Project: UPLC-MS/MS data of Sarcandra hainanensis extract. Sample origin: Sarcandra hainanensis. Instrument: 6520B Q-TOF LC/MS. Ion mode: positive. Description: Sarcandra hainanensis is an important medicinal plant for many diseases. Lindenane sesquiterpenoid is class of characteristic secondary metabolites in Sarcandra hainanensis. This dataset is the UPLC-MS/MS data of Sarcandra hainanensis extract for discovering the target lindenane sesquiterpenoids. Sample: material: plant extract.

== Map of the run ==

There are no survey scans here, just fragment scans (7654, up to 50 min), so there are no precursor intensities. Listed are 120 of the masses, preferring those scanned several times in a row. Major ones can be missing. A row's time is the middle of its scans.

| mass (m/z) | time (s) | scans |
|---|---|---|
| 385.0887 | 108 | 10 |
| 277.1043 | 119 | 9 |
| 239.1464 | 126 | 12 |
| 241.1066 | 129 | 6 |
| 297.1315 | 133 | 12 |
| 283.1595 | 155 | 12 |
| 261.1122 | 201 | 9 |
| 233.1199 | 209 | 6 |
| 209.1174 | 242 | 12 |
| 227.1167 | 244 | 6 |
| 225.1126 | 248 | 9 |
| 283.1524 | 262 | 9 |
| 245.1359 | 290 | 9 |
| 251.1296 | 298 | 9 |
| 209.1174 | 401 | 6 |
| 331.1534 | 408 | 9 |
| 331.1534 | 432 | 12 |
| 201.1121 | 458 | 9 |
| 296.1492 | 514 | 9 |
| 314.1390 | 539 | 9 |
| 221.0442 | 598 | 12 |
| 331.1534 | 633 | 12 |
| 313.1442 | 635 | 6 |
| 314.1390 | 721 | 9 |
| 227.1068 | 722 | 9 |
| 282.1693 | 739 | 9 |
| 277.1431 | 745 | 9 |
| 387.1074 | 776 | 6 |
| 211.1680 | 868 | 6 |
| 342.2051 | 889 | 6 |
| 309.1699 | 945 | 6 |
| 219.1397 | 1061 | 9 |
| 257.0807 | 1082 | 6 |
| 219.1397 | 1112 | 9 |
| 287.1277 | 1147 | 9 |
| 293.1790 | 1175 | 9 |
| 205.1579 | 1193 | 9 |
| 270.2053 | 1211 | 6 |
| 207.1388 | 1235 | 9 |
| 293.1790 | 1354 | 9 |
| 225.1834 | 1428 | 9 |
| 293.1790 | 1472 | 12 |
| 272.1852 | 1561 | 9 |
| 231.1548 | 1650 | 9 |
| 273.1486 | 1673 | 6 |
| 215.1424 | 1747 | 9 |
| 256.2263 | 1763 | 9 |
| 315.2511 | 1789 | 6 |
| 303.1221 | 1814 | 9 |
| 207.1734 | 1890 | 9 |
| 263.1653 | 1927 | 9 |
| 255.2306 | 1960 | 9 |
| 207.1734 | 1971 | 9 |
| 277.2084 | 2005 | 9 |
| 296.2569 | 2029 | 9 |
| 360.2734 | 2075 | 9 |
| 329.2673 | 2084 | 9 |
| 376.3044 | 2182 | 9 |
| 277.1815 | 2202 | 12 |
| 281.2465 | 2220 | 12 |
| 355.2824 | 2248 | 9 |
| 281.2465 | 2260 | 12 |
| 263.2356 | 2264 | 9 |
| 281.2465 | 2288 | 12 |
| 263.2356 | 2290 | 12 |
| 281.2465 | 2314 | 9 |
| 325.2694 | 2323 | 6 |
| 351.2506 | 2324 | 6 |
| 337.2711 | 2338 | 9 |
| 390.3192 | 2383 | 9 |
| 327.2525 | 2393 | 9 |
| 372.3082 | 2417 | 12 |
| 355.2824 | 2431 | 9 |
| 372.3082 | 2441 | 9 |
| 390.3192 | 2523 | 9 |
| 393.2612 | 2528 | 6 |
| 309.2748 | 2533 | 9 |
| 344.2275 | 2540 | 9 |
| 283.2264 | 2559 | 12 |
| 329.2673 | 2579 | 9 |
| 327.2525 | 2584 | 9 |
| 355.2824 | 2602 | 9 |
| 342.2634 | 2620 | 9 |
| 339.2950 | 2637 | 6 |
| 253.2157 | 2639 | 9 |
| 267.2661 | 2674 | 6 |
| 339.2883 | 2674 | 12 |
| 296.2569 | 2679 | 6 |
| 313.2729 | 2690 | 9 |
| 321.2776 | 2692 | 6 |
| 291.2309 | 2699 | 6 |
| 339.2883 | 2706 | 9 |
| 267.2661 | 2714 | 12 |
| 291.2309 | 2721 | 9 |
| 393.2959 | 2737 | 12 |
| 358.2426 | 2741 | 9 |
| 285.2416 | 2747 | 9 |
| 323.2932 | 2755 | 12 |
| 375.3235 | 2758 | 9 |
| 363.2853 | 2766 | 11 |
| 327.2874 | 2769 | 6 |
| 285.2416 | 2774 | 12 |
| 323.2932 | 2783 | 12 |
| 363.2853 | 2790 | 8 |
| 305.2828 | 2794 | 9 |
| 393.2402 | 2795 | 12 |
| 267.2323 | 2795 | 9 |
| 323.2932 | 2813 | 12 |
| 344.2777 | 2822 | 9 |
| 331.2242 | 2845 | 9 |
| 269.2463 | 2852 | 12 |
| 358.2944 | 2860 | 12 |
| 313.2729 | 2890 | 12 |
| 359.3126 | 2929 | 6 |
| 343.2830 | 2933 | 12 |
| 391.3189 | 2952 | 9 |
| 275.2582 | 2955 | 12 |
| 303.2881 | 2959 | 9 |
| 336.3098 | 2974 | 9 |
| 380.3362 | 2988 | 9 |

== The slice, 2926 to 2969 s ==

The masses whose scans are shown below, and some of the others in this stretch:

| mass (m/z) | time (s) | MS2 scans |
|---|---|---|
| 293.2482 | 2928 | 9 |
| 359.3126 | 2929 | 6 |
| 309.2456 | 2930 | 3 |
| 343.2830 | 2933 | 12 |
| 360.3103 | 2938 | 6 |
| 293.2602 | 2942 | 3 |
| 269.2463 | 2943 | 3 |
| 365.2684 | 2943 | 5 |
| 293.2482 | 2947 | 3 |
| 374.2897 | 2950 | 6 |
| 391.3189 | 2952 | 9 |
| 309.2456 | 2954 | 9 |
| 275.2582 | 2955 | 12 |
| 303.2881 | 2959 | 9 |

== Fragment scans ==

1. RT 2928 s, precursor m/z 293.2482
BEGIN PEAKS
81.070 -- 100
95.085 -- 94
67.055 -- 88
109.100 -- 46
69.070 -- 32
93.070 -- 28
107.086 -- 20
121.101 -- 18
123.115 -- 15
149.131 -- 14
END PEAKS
Tentatively the lipid FA 18:3 methyl ester (C19H32O2, [M+H]+).
Peak formulas, by exact mass: m/z 67.055 C5H7+; m/z 69.070 C5H9+; m/z 81.070 C6H9+; m/z 93.070 C7H9+; m/z 95.085 C7H11+; m/z 107.086 C8H11+; m/z 109.100 C8H13+; m/z 123.115 C9H15+; m/z 149.131 C11H17+

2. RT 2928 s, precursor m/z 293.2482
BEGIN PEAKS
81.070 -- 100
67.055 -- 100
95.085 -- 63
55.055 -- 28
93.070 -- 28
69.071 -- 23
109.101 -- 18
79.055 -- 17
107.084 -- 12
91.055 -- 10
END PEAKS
Tentatively the lipid FA 18:3 methyl ester (C19H32O2, [M+H]+).
Peak formulas, by exact mass: m/z 55.055 C4H7+; m/z 67.055 C5H7+; m/z 79.055 C6H7+; m/z 81.070 C6H9+; m/z 91.055 C7H7+; m/z 93.070 C7H9+; m/z 95.085 C7H11+; m/z 107.084 C8H11+; m/z 109.101 C8H13+

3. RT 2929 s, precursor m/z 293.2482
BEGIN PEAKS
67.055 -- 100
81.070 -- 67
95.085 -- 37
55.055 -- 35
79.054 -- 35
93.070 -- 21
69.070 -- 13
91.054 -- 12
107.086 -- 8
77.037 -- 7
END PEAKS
Tentatively the lipid FA 18:3 methyl ester (C19H32O2, [M+H]+).
Peak formulas, by exact mass: m/z 55.055 C4H7+; m/z 67.055 C5H7+; m/z 69.070 C5H9+; m/z 77.037 C6H5+; m/z 79.054 C6H7+; m/z 81.070 C6H9+; m/z 91.054 C7H7+; m/z 93.070 C7H9+; m/z 95.085 C7H11+; m/z 107.086 C8H11+

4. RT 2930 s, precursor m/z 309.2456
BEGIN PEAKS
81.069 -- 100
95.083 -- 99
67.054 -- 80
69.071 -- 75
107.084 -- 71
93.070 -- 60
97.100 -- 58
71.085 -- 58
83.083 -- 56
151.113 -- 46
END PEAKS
Small ions: 97.100 C7H13+, 93.070 C7H9+, 71.085 C5H11+, 69.071 C5H9+, 67.054 C5H7+.

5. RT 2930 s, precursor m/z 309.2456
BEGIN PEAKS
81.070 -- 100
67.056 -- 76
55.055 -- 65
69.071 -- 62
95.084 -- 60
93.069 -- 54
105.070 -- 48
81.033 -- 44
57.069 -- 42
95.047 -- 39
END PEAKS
Small ions: 105.070 C8H9+, 81.070 C6H9+, 57.069 C4H9+, 55.055 C4H7+.

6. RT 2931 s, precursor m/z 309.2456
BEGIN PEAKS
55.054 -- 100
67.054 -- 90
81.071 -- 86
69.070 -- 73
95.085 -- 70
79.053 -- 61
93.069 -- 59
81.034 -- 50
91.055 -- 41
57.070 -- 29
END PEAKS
Small ions: 95.085 C7H11+, 81.034 C5H5O+, 69.070 C5H9+, 67.054 C5H7+, 57.070 C4H9+, 55.054 C4H7+.

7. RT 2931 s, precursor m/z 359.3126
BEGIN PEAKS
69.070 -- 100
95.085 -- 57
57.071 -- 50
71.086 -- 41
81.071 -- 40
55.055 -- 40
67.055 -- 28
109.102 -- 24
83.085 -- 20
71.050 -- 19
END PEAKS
C21H43O4+; most likely C21H42O4 as [M+H]+. No structure assigned. This scan alone may not settle the call.
Structure candidates for C21H42O4 [M+H]+, most likely first: propan-2-yl 9,10-dihydroxyoctadecanoate, CCCCCCCCC(O)C(O)CCCCCCCC(=O)OC(C)C 0.06; methyl 11,12-dihydroxyicosanoate, CCCCCCCCC(O)C(O)CCCCCCCCCC(=O)OC 0.05; not listed 0.89
Peak formulas, by exact mass: m/z 55.055 C4H7+; m/z 57.071 C4H9+; m/z 67.055 C5H7+; m/z 69.070 C5H9+; m/z 71.050 C4H7O+; m/z 71.086 C5H11+; m/z 81.071 C6H9+; m/z 83.085 C6H11+; m/z 95.085 C7H11+; m/z 109.102 C8H13+

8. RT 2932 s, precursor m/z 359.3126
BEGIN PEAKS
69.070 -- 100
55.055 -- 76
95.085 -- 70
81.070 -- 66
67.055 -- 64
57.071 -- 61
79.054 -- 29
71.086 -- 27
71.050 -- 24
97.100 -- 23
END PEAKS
C21H43O4+; most likely C21H42O4 as [M+H]+. No structure assigned. This scan alone may not settle the call.
Structure candidates for C21H42O4 [M+H]+, most likely first: propan-2-yl 9,10-dihydroxyoctadecanoate, CCCCCCCCC(O)C(O)CCCCCCCC(=O)OC(C)C 0.06; methyl 11,12-dihydroxyicosanoate, CCCCCCCCC(O)C(O)CCCCCCCCCC(=O)OC 0.05; not listed 0.89
Peak formulas, by exact mass: m/z 55.055 C4H7+; m/z 57.071 C4H9+; m/z 67.055 C5H7+; m/z 69.070 C5H9+; m/z 71.050 C4H7O+; m/z 71.086 C5H11+; m/z 79.054 C6H7+; m/z 81.070 C6H9+; m/z 95.085 C7H11+; m/z 97.100 C7H13+

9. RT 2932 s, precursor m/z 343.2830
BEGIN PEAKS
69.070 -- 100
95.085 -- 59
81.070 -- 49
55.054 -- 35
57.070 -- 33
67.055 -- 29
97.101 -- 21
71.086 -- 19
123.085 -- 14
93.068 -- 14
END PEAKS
Tentatively the lipid MG 17:1 (C20H38O4, [M+H]+).
Peak formulas, by exact mass: m/z 55.054 C4H7+; m/z 57.070 C4H9+; m/z 67.055 C5H7+; m/z 69.070 C5H9+; m/z 71.086 C5H11+; m/z 81.070 C6H9+; m/z 93.068 C7H9+; m/z 95.085 C7H11+; m/z 97.101 C7H13+

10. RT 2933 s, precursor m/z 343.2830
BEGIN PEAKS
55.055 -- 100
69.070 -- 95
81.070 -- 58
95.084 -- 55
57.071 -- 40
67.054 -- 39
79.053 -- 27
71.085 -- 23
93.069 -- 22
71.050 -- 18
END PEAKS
Tentatively the lipid MG 17:1 (C20H38O4, [M+H]+).
Peak formulas, by exact mass: m/z 55.055 C4H7+; m/z 57.071 C4H9+; m/z 67.054 C5H7+; m/z 69.070 C5H9+; m/z 71.050 C4H7O+; m/z 71.085 C5H11+; m/z 79.053 C6H7+; m/z 81.070 C6H9+; m/z 93.069 C7H9+; m/z 95.084 C7H11+

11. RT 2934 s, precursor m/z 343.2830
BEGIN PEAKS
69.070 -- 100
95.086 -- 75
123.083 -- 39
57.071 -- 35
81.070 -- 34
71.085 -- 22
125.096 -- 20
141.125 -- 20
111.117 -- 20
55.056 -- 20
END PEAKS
C20H39O4+; most likely C20H38O4 as [M+H]+. No structure assigned.
Peak formulas, by exact mass: m/z 57.071 C4H9+; m/z 69.070 C5H9+; m/z 71.085 C5H11+; m/z 81.070 C6H9+; m/z 95.086 C7H11+; m/z 111.117 C8H15+; m/z 125.096 C8H13O+; m/z 141.125 C9H17O+

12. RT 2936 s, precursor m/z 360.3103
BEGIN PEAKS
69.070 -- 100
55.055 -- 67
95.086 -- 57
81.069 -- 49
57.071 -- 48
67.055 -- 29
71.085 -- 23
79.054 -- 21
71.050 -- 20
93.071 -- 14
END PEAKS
Ion formula probably C20H42NO4+.
Peak formulas, by exact mass: m/z 55.055 C4H7+; m/z 57.071 C4H9+; m/z 67.055 C5H7+; m/z 69.070 C5H9+; m/z 71.050 C4H7O+; m/z 71.085 C5H11+; m/z 79.054 C6H7+; m/z 81.069 C6H9+; m/z 93.071 C7H9+; m/z 95.086 C7H11+

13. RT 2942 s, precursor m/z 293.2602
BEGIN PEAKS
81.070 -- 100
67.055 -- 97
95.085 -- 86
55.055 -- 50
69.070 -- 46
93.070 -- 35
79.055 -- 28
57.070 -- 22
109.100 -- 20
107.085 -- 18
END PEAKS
Small ions: 95.085 C7H11+, 93.070 C7H9+, 81.070 C6H9+, 79.055 C6H7+, 69.070 C5H9+, 67.055 C5H7+, 57.070 C4H9+, 55.055 C4H7+.

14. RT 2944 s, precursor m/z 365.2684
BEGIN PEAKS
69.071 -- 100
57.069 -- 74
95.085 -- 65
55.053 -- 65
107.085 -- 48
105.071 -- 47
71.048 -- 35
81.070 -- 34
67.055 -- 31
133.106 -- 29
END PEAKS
Ion formula probably C22H37O4+.
Peak formulas, by exact mass: m/z 55.053 C4H7+; m/z 57.069 C4H9+; m/z 67.055 C5H7+; m/z 69.071 C5H9+; m/z 71.048 C4H7O+; m/z 81.070 C6H9+; m/z 95.085 C7H11+; m/z 107.085 C8H11+

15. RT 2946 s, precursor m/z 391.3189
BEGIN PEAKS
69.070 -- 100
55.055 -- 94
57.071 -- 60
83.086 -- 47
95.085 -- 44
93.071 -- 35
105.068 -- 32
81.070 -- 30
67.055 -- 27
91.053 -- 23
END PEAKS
Ion formula C25H43O3+; adduct and structure open. This scan alone may not settle the call.
Peak formulas, by exact mass: m/z 55.055 C4H7+; m/z 57.071 C4H9+; m/z 67.055 C5H7+; m/z 69.070 C5H9+; m/z 81.070 C6H9+; m/z 83.086 C6H11+; m/z 91.053 C7H7+; m/z 95.085 C7H11+; m/z 105.068 C8H9+

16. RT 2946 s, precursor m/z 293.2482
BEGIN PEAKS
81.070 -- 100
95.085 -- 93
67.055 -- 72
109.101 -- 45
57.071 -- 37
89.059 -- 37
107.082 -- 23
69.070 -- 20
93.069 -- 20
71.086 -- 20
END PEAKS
Tentatively the lipid FA 18:3 methyl ester (C19H32O2, [M+H]+).
Peak formulas, by exact mass: m/z 57.071 C4H9+; m/z 67.055 C5H7+; m/z 69.070 C5H9+; m/z 71.086 C5H11+; m/z 81.070 C6H9+; m/z 93.069 C7H9+; m/z 95.085 C7H11+; m/z 109.101 C8H13+

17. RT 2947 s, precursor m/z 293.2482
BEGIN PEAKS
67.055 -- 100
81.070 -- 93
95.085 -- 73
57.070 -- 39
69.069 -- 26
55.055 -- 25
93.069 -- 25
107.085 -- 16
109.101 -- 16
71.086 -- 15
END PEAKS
Tentatively the lipid FA 18:3 methyl ester (C19H32O2, [M+H]+).
Peak formulas, by exact mass: m/z 55.055 C4H7+; m/z 57.070 C4H9+; m/z 67.055 C5H7+; m/z 69.069 C5H9+; m/z 71.086 C5H11+; m/z 81.070 C6H9+; m/z 93.069 C7H9+; m/z 95.085 C7H11+; m/z 107.085 C8H11+; m/z 109.101 C8H13+

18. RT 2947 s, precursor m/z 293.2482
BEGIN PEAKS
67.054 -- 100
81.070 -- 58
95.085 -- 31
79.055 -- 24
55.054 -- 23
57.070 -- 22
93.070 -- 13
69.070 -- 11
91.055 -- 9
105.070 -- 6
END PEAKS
Tentatively the lipid FA 18:3 methyl ester (C19H32O2, [M+H]+).
Peak formulas, by exact mass: m/z 55.054 C4H7+; m/z 57.070 C4H9+; m/z 67.054 C5H7+; m/z 69.070 C5H9+; m/z 79.055 C6H7+; m/z 81.070 C6H9+; m/z 91.055 C7H7+; m/z 93.070 C7H9+; m/z 95.085 C7H11+; m/z 105.070 C8H9+

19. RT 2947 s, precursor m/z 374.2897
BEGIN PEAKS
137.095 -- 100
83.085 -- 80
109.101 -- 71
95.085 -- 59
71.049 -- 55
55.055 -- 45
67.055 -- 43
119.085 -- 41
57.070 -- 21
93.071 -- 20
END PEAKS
Ion formula probably C20H40NO5+.
Peak formulas, by exact mass: m/z 55.055 C4H7+; m/z 57.070 C4H9+; m/z 67.055 C5H7+; m/z 71.049 C4H7O+; m/z 83.085 C6H11+; m/z 93.071 C7H9+; m/z 95.085 C7H11+; m/z 109.101 C8H13+; m/z 119.085 C9H11+; m/z 137.095 C9H13O+

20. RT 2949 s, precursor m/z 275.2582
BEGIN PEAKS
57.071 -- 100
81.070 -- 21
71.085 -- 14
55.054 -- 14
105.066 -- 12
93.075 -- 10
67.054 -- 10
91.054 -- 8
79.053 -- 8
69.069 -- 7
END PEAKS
C16H35O3+; most likely C16H34O3 as [M+H]+. No structure assigned. This scan alone may not settle the call.
Peak formulas, by exact mass: m/z 55.054 C4H7+; m/z 57.071 C4H9+; m/z 67.054 C5H7+; m/z 69.069 C5H9+; m/z 71.085 C5H11+; m/z 79.053 C6H7+; m/z 81.070 C6H9+

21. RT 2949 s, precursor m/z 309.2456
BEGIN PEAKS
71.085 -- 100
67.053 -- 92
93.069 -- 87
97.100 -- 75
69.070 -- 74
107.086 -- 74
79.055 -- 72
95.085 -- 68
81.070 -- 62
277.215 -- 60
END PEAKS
Small ions: 107.086 C8H11+, 97.100 C7H13+, 95.085 C7H11+, 81.070 C6H9+, 79.055 C6H7+, 71.085 C5H11+, 69.070 C5H9+.

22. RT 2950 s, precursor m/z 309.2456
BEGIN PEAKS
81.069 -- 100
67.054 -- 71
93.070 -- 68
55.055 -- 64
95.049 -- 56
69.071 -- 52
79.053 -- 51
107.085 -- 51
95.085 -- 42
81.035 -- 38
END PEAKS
Small ions: 95.085 C7H11+, 93.070 C7H9+, 67.054 C5H7+, 55.055 C4H7+.

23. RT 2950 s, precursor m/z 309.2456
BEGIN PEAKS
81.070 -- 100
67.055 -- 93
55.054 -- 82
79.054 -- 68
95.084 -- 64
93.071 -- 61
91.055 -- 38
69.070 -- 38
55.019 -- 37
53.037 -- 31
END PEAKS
Small ions: 81.070 C6H9+, 79.054 C6H7+, 69.070 C5H9+, 67.055 C5H7+, 55.054 C4H7+.

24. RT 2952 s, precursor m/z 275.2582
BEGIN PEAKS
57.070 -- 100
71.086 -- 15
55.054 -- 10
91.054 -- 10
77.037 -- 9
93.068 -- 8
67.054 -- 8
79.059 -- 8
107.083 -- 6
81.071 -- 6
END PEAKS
C16H35O3+; most likely C16H34O3 as [M+H]+. No structure assigned. This scan alone may not settle the call.
Peak formulas, by exact mass: m/z 55.054 C4H7+; m/z 57.070 C4H9+; m/z 67.054 C5H7+; m/z 71.086 C5H11+; m/z 93.068 C7H9+

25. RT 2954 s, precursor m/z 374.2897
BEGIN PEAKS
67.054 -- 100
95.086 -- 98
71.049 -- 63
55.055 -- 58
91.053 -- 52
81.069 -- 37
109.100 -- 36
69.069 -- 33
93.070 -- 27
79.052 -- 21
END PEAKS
Ion formula C20H40NO5+; adduct and structure open.
Peak formulas, by exact mass: m/z 55.055 C4H7+; m/z 67.054 C5H7+; m/z 69.069 C5H9+; m/z 71.049 C4H7O+; m/z 81.069 C6H9+; m/z 91.053 C7H7+; m/z 93.070 C7H9+; m/z 95.086 C7H11+; m/z 109.100 C8H13+

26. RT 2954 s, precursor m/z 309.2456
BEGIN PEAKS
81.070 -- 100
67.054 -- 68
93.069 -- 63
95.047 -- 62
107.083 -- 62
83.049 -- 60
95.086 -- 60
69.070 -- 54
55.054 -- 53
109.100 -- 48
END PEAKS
Small ions: 95.086 C7H11+, 93.069 C7H9+, 81.070 C6H9+, 69.070 C5H9+, 67.054 C5H7+, 55.054 C4H7+.

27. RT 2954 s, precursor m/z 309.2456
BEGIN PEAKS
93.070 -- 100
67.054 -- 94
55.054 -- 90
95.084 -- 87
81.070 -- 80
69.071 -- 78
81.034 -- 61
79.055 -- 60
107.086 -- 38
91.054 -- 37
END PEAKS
Small ions: 107.086 C8H11+, 93.070 C7H9+, 91.054 C7H7+, 81.070 C6H9+, 81.034 C5H5O+, 79.055 C6H7+, 69.071 C5H9+, 67.054 C5H7+, 55.054 C4H7+.

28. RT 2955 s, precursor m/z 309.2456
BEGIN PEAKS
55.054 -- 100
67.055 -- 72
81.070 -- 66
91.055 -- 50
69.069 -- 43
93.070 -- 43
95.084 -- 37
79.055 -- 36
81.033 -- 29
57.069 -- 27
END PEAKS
Small ions: 93.070 C7H9+, 81.070 C6H9+, 79.055 C6H7+, 69.069 C5H9+, 67.055 C5H7+, 57.069 C4H9+, 55.054 C4H7+.

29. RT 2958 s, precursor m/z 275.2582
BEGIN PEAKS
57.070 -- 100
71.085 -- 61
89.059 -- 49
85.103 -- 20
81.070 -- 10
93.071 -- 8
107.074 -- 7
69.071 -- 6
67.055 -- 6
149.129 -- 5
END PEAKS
C16H35O3+; most likely C16H34O3 as [M+H]+. No structure assigned.
Peak formulas, by exact mass: m/z 57.070 C4H9+; m/z 67.055 C5H7+; m/z 69.071 C5H9+; m/z 71.085 C5H11+; m/z 81.070 C6H9+

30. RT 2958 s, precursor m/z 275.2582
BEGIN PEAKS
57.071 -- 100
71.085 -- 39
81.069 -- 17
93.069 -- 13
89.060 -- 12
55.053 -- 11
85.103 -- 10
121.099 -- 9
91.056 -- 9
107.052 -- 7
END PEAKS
Ion formula probably C16H35O3+.
Structure candidates for C16H34O3 [M+H]+, most likely first: 2-(2-dodecoxyethoxy)ethanol, CCCCCCCCCCCCOCCOCCO 0.42; not listed 0.58
Peak formulas, by exact mass: m/z 55.053 C4H7+; m/z 57.071 C4H9+; m/z 71.085 C5H11+; m/z 81.069 C6H9+; m/z 93.069 C7H9+

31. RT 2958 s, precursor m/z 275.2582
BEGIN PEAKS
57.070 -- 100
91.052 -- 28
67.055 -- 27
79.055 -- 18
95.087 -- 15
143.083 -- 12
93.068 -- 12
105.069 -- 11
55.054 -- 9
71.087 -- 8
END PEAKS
C16H35O3+; most likely C16H34O3 as [M+H]+. No structure assigned. This scan alone may not settle the call.
Peak formulas, by exact mass: m/z 55.054 C4H7+; m/z 57.070 C4H9+; m/z 67.055 C5H7+; m/z 79.055 C6H7+; m/z 93.068 C7H9+

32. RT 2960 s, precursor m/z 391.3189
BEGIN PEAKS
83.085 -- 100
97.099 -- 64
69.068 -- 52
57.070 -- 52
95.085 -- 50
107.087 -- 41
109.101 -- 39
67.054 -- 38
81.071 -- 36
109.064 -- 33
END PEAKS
Ion formula C25H43O3+; adduct and structure open.
Peak formulas, by exact mass: m/z 57.070 C4H9+; m/z 67.054 C5H7+; m/z 69.068 C5H9+; m/z 81.071 C6H9+; m/z 83.085 C6H11+; m/z 95.085 C7H11+; m/z 97.099 C7H13+; m/z 109.064 C7H9O+; m/z 109.101 C8H13+

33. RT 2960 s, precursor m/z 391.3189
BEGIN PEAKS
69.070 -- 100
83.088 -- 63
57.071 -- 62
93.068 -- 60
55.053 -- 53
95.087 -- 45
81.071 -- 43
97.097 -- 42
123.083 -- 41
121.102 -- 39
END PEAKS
Ion formula C25H43O3+; adduct and structure open. This scan alone may not settle the call.
Peak formulas, by exact mass: m/z 55.053 C4H7+; m/z 57.071 C4H9+; m/z 69.070 C5H9+; m/z 81.071 C6H9+

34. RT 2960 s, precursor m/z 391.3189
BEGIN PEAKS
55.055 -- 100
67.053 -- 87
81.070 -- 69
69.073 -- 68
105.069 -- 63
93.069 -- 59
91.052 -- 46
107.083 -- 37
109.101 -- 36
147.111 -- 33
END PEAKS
Ion formula probably C25H43O3+. Much of the strong signal is not assigned to this ion.

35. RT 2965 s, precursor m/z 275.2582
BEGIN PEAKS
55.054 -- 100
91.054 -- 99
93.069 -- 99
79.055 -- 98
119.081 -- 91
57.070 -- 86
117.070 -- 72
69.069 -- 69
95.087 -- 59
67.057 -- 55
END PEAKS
Ion formula C16H35O3+; adduct and structure open. This scan alone may not settle the call.

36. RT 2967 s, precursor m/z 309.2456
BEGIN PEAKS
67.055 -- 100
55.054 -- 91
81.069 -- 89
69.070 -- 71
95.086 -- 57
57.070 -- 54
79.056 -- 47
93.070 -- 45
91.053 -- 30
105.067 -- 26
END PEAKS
Small ions: 95.086 C7H11+, 93.070 C7H9+, 69.070 C5H9+, 67.055 C5H7+, 57.070 C4H9+, 55.054 C4H7+.

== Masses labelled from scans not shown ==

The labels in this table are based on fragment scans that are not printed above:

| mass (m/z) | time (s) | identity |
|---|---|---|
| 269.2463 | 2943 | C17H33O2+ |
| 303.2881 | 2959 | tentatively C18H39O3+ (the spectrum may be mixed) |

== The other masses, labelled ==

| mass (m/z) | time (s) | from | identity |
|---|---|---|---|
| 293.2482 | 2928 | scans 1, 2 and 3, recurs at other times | tentatively FA 18:3 methyl ester, C19H32O2 [M+H]+ (perhaps background, or a peak's tail) |
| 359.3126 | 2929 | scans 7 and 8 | probably C21H42O4 [M+H]+ |
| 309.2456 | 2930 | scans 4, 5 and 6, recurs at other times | not assigned (perhaps background, or a peak's tail) |
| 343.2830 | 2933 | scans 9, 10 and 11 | tentatively MG 17:1, C20H38O4 [M+H]+ |
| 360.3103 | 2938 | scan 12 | tentatively C20H42NO4+ |
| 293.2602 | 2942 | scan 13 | not assigned |
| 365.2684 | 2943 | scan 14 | tentatively C22H37O4+ |
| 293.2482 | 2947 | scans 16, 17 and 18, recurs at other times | tentatively FA 18:3 methyl ester, C19H32O2 [M+H]+ (perhaps background, or a peak's tail) |
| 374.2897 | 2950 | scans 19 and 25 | tentatively C20H40NO5+ |
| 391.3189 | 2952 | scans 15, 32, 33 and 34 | probably C25H43O3+ |
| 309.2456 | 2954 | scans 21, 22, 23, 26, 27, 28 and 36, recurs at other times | not assigned (perhaps background, or a peak's tail) |
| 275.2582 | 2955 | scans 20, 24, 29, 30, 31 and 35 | probably C16H34O3 [M+H]+ |